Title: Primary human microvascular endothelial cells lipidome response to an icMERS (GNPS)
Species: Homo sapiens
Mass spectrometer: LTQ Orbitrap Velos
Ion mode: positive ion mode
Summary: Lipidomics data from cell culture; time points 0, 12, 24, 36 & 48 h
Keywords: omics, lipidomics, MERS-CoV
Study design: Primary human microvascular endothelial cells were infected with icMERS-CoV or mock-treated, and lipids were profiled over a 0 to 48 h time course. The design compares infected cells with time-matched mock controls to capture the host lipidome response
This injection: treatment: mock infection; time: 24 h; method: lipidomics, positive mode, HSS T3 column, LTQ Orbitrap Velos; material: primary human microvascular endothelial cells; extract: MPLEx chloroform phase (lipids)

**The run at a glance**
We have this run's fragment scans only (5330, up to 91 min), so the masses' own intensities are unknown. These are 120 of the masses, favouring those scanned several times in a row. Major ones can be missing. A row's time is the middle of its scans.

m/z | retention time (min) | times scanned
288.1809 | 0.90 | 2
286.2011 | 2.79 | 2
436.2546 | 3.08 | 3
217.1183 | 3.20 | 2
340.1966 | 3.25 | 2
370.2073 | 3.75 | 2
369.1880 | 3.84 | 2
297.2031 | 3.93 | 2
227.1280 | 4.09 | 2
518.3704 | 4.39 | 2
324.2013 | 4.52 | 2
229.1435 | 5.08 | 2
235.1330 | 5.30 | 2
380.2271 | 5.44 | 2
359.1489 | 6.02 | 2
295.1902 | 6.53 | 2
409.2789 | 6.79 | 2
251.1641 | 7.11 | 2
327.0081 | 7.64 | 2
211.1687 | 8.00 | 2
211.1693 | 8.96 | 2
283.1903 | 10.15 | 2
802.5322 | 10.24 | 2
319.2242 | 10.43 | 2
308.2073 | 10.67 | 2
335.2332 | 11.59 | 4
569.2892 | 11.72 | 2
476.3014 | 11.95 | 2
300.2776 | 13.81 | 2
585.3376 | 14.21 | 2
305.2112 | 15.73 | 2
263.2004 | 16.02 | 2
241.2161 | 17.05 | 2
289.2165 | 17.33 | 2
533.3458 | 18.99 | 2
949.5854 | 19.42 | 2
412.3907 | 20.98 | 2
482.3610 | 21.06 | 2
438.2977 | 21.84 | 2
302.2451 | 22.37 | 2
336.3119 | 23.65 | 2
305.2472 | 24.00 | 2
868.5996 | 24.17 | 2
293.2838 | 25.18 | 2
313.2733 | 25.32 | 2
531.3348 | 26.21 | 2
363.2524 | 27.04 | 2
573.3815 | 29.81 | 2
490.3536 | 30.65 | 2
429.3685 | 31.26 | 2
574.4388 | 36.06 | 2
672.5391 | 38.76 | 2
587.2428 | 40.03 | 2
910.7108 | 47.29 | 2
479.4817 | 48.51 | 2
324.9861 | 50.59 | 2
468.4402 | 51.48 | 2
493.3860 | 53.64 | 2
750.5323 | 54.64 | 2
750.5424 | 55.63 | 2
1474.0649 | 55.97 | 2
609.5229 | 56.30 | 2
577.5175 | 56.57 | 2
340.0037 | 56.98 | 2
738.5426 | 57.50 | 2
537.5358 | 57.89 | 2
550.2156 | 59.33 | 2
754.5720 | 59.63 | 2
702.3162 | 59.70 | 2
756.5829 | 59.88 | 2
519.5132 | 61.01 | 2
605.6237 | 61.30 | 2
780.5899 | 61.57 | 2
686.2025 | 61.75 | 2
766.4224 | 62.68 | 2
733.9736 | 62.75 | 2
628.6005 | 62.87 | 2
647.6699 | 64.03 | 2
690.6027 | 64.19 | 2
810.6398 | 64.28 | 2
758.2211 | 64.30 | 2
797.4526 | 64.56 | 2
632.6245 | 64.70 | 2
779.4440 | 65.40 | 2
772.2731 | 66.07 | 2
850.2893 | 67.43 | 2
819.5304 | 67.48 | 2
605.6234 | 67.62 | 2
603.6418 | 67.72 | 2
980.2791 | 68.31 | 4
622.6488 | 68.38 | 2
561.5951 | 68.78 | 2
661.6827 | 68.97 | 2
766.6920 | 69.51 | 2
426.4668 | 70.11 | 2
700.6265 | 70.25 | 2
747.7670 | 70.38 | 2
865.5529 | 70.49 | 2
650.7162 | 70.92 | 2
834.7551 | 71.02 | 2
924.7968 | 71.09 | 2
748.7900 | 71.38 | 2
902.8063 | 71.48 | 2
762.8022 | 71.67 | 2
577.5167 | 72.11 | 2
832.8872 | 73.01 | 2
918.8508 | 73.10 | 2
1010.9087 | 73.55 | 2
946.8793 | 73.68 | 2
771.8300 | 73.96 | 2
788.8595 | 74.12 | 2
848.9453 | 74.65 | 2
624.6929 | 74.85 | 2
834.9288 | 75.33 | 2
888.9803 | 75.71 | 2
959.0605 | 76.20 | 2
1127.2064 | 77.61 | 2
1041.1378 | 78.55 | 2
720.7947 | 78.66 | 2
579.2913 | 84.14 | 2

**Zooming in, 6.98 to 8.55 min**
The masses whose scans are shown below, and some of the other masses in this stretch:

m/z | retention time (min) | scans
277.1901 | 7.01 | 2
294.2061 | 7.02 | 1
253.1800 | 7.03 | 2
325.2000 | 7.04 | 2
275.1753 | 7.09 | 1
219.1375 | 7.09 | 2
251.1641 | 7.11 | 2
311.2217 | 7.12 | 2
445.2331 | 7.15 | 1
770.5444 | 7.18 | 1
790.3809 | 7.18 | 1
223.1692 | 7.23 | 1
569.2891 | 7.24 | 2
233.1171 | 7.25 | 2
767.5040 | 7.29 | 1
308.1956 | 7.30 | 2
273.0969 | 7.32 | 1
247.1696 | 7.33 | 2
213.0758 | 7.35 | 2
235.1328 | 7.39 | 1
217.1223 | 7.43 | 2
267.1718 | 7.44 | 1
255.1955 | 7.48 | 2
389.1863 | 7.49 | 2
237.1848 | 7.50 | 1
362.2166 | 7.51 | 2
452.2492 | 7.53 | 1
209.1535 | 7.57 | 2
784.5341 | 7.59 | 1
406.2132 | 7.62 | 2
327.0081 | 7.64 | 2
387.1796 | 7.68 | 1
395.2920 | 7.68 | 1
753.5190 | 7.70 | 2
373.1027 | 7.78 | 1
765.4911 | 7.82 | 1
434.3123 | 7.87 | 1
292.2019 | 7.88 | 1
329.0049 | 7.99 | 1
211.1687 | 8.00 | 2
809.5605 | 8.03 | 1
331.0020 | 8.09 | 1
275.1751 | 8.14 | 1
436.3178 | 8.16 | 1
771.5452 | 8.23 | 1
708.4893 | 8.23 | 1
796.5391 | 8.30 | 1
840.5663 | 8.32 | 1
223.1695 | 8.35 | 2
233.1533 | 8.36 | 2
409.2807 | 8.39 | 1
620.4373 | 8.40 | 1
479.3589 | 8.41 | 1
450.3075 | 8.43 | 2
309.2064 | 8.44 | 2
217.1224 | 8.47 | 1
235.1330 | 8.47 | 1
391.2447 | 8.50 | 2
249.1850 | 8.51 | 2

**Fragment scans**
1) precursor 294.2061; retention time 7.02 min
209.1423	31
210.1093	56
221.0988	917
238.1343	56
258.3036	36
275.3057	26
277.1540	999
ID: Best ion formula, uncertain: C17H28NO3+. A better scan would help confirm this. Some main peaks are unassigned, so the spectrum may be mixed.

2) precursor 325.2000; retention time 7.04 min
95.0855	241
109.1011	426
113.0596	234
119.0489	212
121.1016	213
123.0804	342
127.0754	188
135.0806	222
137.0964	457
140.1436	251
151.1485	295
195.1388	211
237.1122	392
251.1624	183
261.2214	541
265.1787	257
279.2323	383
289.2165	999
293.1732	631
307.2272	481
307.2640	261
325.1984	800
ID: Neutral losses: CH4O to 293.1732, C2H4O2 to 265.1787. Fragments with one fitting formula: 151.1485 C11H19+, 140.1436 C9H18N+, 137.0964 C9H13O+, 123.0804 C8H11O+, 109.1011 C8H13+. Formula: undetermined. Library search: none.

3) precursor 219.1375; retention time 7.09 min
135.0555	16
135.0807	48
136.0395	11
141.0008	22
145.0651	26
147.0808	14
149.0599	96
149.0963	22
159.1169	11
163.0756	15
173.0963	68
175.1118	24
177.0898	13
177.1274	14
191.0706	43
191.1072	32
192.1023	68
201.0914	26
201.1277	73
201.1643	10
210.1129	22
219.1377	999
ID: Neutral losses: H2O to 201.1277, C2H4 to 191.1072, C2H6O to 173.0963, C4H8 to 163.0756. Assigned ions: 201.1277 C14H17O+, 173.0963 C12H13O+, 149.0599 C9H9O2+, 135.0807 C9H11O+. C14H19O2+; most likely C14H18O2 as [M+H]+. No structure assigned.

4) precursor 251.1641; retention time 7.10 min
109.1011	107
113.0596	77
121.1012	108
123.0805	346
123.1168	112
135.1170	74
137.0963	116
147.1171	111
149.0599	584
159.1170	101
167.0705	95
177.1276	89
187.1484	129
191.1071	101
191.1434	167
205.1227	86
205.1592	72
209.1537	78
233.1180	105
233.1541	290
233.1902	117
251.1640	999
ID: The ion is C15H23O3+.

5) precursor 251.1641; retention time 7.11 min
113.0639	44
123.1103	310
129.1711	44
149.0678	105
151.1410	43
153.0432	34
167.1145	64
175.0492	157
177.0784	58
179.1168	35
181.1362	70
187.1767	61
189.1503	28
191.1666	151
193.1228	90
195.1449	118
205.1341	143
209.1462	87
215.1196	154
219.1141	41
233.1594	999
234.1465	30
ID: The ion is C15H23O3+. A better scan would help confirm this. Some main peaks are unassigned, so the spectrum may be mixed.

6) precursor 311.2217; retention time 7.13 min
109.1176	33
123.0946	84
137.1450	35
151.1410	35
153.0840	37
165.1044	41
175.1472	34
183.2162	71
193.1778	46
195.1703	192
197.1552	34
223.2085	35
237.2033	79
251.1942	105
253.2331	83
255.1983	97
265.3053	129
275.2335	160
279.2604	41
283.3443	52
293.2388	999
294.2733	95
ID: The ion is C18H31O4+. A better scan would help confirm this. Some main peaks are unassigned, so the spectrum may be mixed.

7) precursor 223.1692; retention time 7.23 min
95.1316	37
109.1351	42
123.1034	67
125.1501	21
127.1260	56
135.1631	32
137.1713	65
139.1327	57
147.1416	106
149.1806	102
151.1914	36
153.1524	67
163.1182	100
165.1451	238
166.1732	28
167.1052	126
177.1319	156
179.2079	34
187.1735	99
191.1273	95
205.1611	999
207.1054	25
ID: Best ion formula, uncertain: C14H23O2+.

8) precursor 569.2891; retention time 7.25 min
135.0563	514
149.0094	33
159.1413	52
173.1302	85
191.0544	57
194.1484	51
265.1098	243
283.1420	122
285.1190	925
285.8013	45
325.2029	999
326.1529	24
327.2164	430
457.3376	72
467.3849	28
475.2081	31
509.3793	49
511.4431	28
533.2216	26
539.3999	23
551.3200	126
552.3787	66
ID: Best ion formula, uncertain: C36H41O6+. A better scan would help confirm this. Some main peaks are unassigned, so the spectrum may be mixed.

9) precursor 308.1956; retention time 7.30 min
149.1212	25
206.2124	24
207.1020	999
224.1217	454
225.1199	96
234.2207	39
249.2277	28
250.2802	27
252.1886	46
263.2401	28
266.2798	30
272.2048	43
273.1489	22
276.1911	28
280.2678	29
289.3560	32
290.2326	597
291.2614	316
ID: The ion is C16H26N3O3+. A better scan would help confirm this.

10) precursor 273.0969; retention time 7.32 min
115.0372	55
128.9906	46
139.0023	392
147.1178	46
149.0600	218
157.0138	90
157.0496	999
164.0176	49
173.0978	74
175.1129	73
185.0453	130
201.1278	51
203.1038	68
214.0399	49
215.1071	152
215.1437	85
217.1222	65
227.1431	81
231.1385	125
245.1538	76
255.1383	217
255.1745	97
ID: Fragments with one fitting formula: 157.0496 C7H9O4+. Formula candidates: C12H17O7+ 0.14. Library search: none.

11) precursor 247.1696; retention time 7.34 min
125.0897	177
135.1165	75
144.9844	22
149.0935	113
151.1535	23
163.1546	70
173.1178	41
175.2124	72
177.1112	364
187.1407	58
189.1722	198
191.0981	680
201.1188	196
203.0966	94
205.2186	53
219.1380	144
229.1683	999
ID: Neutral losses: C2H4 to 219.1380. The ion is C16H23O2+. A better scan would help confirm this. Some main peaks are unassigned, so the spectrum may be mixed.

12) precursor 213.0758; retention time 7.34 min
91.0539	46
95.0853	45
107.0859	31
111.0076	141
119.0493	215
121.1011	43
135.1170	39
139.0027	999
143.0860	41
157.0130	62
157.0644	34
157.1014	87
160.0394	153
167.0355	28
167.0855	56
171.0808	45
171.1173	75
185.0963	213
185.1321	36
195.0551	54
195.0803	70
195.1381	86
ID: Fragments with one fitting formula: 157.0130 C6H5O5+, 111.0076 C5H3O3+. Formula candidates: C10H13O5+ 0.32. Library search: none.

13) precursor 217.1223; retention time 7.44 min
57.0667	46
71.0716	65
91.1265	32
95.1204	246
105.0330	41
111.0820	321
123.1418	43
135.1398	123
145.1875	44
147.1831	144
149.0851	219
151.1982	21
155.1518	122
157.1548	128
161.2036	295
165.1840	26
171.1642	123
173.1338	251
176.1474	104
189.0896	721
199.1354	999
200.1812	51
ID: Neutral losses: CO2 to 173.1338. The ion is C14H17O2+. A better scan would help confirm this. Some main peaks are unassigned, so the spectrum may be mixed.

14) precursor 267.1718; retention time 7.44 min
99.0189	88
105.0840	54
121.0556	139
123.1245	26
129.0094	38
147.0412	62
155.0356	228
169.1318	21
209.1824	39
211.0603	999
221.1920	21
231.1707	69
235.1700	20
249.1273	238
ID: Best ion formula, uncertain: C12H28O4P+. A better scan would help confirm this. Some main peaks are unassigned, so the spectrum may be mixed.

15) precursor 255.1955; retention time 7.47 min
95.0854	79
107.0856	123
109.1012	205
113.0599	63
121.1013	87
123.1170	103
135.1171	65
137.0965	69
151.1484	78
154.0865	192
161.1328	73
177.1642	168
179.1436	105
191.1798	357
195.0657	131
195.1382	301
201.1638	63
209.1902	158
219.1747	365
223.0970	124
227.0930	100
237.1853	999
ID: Fragments: 237.1853 C15H25O2+, 219.1747 C15H23O+. C15H27O3+; most likely C15H26O3 as [M+H]+. No structure assigned.

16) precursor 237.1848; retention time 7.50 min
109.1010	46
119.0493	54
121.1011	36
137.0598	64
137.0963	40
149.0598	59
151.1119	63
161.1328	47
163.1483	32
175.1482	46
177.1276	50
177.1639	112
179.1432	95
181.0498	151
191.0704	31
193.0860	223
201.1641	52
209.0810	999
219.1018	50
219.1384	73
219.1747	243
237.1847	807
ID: Appears at about the same time as scan 15, and the two masses fit one molecule, C15H26O3, as [M+H]+ there and [M+H-H2O]+ here. So this ion is probably C15H25O2+.

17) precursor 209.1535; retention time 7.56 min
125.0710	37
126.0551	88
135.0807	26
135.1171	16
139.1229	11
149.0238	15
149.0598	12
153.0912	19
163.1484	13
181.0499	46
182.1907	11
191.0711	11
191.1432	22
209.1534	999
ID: Neutral losses: H2O to 191.1432, CH2O2 to 163.1484, C4H8 to 153.0912. Fragments: 191.1432 C13H19O+, 153.0912 C9H13O2+, 135.1171 C10H15+, 135.0807 C9H11O+. C13H21O2+; most likely C13H20O2 as [M+H]+. No structure assigned.

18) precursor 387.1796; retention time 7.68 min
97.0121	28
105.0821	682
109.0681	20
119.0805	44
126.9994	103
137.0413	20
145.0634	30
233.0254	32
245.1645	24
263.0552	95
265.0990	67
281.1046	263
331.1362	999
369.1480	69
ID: Best ion formula, uncertain: C22H27O6+. A better scan would help confirm this.

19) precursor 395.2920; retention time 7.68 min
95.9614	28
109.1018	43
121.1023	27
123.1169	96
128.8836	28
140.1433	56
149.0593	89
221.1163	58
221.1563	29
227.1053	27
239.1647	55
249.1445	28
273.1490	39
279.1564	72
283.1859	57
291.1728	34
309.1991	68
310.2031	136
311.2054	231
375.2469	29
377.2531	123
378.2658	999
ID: Neutral losses: NH3 to 378.2658. Fragments with one fitting formula: 140.1433 C9H18N+, 123.1169 C9H15+. Formula: undetermined. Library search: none.

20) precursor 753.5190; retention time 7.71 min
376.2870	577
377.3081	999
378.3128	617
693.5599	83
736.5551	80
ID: Formula candidates: C48H69N2O5+ 0.13. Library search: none.

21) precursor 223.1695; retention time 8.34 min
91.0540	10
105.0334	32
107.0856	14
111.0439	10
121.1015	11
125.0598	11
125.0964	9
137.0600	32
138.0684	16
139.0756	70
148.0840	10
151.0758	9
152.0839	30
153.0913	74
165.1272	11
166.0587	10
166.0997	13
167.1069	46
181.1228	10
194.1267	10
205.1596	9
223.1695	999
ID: Fragment formulas: 167.1069 C10H15O2+, 153.0913 C9H13O2+, 139.0756 C8H11O2+, 105.0334 C7H5O+. The ion is C14H23O2+.

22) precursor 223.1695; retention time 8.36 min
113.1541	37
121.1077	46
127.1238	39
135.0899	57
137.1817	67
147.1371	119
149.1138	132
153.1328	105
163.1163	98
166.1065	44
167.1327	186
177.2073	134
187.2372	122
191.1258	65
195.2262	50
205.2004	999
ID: The ion is C14H23O2+. A better scan would help confirm this. Some main peaks are unassigned, so the spectrum may be mixed.

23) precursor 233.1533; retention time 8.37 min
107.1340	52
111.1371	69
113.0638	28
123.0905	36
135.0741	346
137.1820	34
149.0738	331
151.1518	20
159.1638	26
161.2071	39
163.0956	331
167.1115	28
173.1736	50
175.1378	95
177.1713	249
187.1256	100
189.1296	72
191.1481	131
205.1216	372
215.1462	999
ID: Neutral losses: C2H4 to 205.1216. Best ion formula, uncertain: C15H21O2+. Some main peaks are unassigned, so the spectrum may be mixed.

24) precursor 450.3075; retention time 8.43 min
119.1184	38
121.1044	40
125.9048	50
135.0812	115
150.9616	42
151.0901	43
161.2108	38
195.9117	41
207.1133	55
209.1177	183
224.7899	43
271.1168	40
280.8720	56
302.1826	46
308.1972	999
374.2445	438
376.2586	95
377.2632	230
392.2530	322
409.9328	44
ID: Formula: undetermined. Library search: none.

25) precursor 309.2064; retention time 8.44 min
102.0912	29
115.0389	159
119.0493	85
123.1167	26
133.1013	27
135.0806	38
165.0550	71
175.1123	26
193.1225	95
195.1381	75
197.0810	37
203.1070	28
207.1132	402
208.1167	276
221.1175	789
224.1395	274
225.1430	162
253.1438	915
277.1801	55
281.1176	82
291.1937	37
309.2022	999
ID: Neutral losses: C4H8 to 253.1438. Fragments with one fitting formula: 115.0389 C5H7O3+. Formula: undetermined. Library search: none.

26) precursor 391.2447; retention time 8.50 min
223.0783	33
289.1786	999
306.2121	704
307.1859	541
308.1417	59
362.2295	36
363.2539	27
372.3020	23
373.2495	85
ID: Best ion formula, uncertain: C21H36NaO5+.

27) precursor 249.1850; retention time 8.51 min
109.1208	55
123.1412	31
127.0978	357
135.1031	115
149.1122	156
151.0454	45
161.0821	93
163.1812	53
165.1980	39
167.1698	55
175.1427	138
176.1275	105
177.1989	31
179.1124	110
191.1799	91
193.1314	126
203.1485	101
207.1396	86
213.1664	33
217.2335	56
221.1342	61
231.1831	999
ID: Best ion formula, uncertain: C16H25O2+. A better scan would help confirm this. Some main peaks are unassigned, so the spectrum may be mixed.

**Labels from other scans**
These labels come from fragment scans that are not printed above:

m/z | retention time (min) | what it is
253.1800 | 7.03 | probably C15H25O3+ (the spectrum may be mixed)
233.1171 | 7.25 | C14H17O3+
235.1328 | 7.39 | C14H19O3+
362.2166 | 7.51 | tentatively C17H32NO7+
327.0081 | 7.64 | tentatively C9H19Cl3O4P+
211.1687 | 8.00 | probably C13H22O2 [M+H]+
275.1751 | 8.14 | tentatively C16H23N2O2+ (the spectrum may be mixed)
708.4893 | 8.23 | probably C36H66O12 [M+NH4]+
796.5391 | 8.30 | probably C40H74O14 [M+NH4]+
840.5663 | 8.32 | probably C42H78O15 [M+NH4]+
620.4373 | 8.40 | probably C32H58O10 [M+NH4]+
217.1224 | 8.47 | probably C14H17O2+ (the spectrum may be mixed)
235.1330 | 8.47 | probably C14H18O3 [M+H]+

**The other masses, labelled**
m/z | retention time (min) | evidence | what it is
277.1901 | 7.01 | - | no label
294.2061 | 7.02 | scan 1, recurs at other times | tentatively C17H28NO3+ (the spectrum may be mixed) (perhaps background, or a peak's tail)
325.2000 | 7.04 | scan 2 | no label
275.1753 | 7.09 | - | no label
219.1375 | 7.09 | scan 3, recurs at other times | probably C14H18O2 [M+H]+ (perhaps background, or a peak's tail)
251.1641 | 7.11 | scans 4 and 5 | C15H23O3+
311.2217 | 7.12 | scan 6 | probably C18H31O4+ (the spectrum may be mixed)
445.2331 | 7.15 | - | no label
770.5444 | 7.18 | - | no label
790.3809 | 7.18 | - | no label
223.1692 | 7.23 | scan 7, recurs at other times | tentatively C14H23O2+ (perhaps background, or a peak's tail)
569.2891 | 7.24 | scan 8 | tentatively C36H41O6+ (the spectrum may be mixed)
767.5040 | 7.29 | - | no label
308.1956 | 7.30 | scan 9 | probably C16H26N3O3+
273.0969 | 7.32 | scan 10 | no label
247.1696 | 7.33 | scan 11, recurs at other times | probably C16H23O2+ (the spectrum may be mixed) (perhaps background, or a peak's tail)
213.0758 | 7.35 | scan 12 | no label
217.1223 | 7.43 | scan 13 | probably C14H17O2+ (the spectrum may be mixed)
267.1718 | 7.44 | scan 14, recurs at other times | tentatively C12H28O4P+ (the spectrum may be mixed) (perhaps background, or a peak's tail)
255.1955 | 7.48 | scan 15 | probably C15H26O3 [M+H]+
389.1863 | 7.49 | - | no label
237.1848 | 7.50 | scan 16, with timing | probably [M+H-H2O]+ of the molecule that gives 255.1955 (C15H26O3)
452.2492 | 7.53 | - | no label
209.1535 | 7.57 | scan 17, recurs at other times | probably C13H20O2 [M+H]+ (perhaps background, or a peak's tail)
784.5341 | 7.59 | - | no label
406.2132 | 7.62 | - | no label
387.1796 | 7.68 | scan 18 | tentatively C22H27O6+
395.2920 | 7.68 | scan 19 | no label
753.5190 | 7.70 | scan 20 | no label
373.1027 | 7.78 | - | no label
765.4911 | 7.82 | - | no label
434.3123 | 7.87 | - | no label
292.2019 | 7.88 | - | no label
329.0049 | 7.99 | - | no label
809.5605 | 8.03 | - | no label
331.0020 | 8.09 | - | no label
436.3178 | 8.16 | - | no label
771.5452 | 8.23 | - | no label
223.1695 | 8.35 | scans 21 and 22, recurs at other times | C14H23O2+ (perhaps background, or a peak's tail)
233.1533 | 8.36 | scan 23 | tentatively C15H21O2+ (the spectrum may be mixed)
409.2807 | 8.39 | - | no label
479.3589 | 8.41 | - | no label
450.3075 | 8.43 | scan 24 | no label
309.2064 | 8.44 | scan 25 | no label
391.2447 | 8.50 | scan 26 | tentatively C21H36NaO5+
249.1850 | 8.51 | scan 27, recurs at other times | tentatively C16H25O2+ (the spectrum may be mixed) (perhaps background, or a peak's tail)

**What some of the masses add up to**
- At 7.48 min, 2 masses probably come from one molecule, C15H26O3: 255.1955 [M+H]+ and 237.1848 [M+H-H2O]+.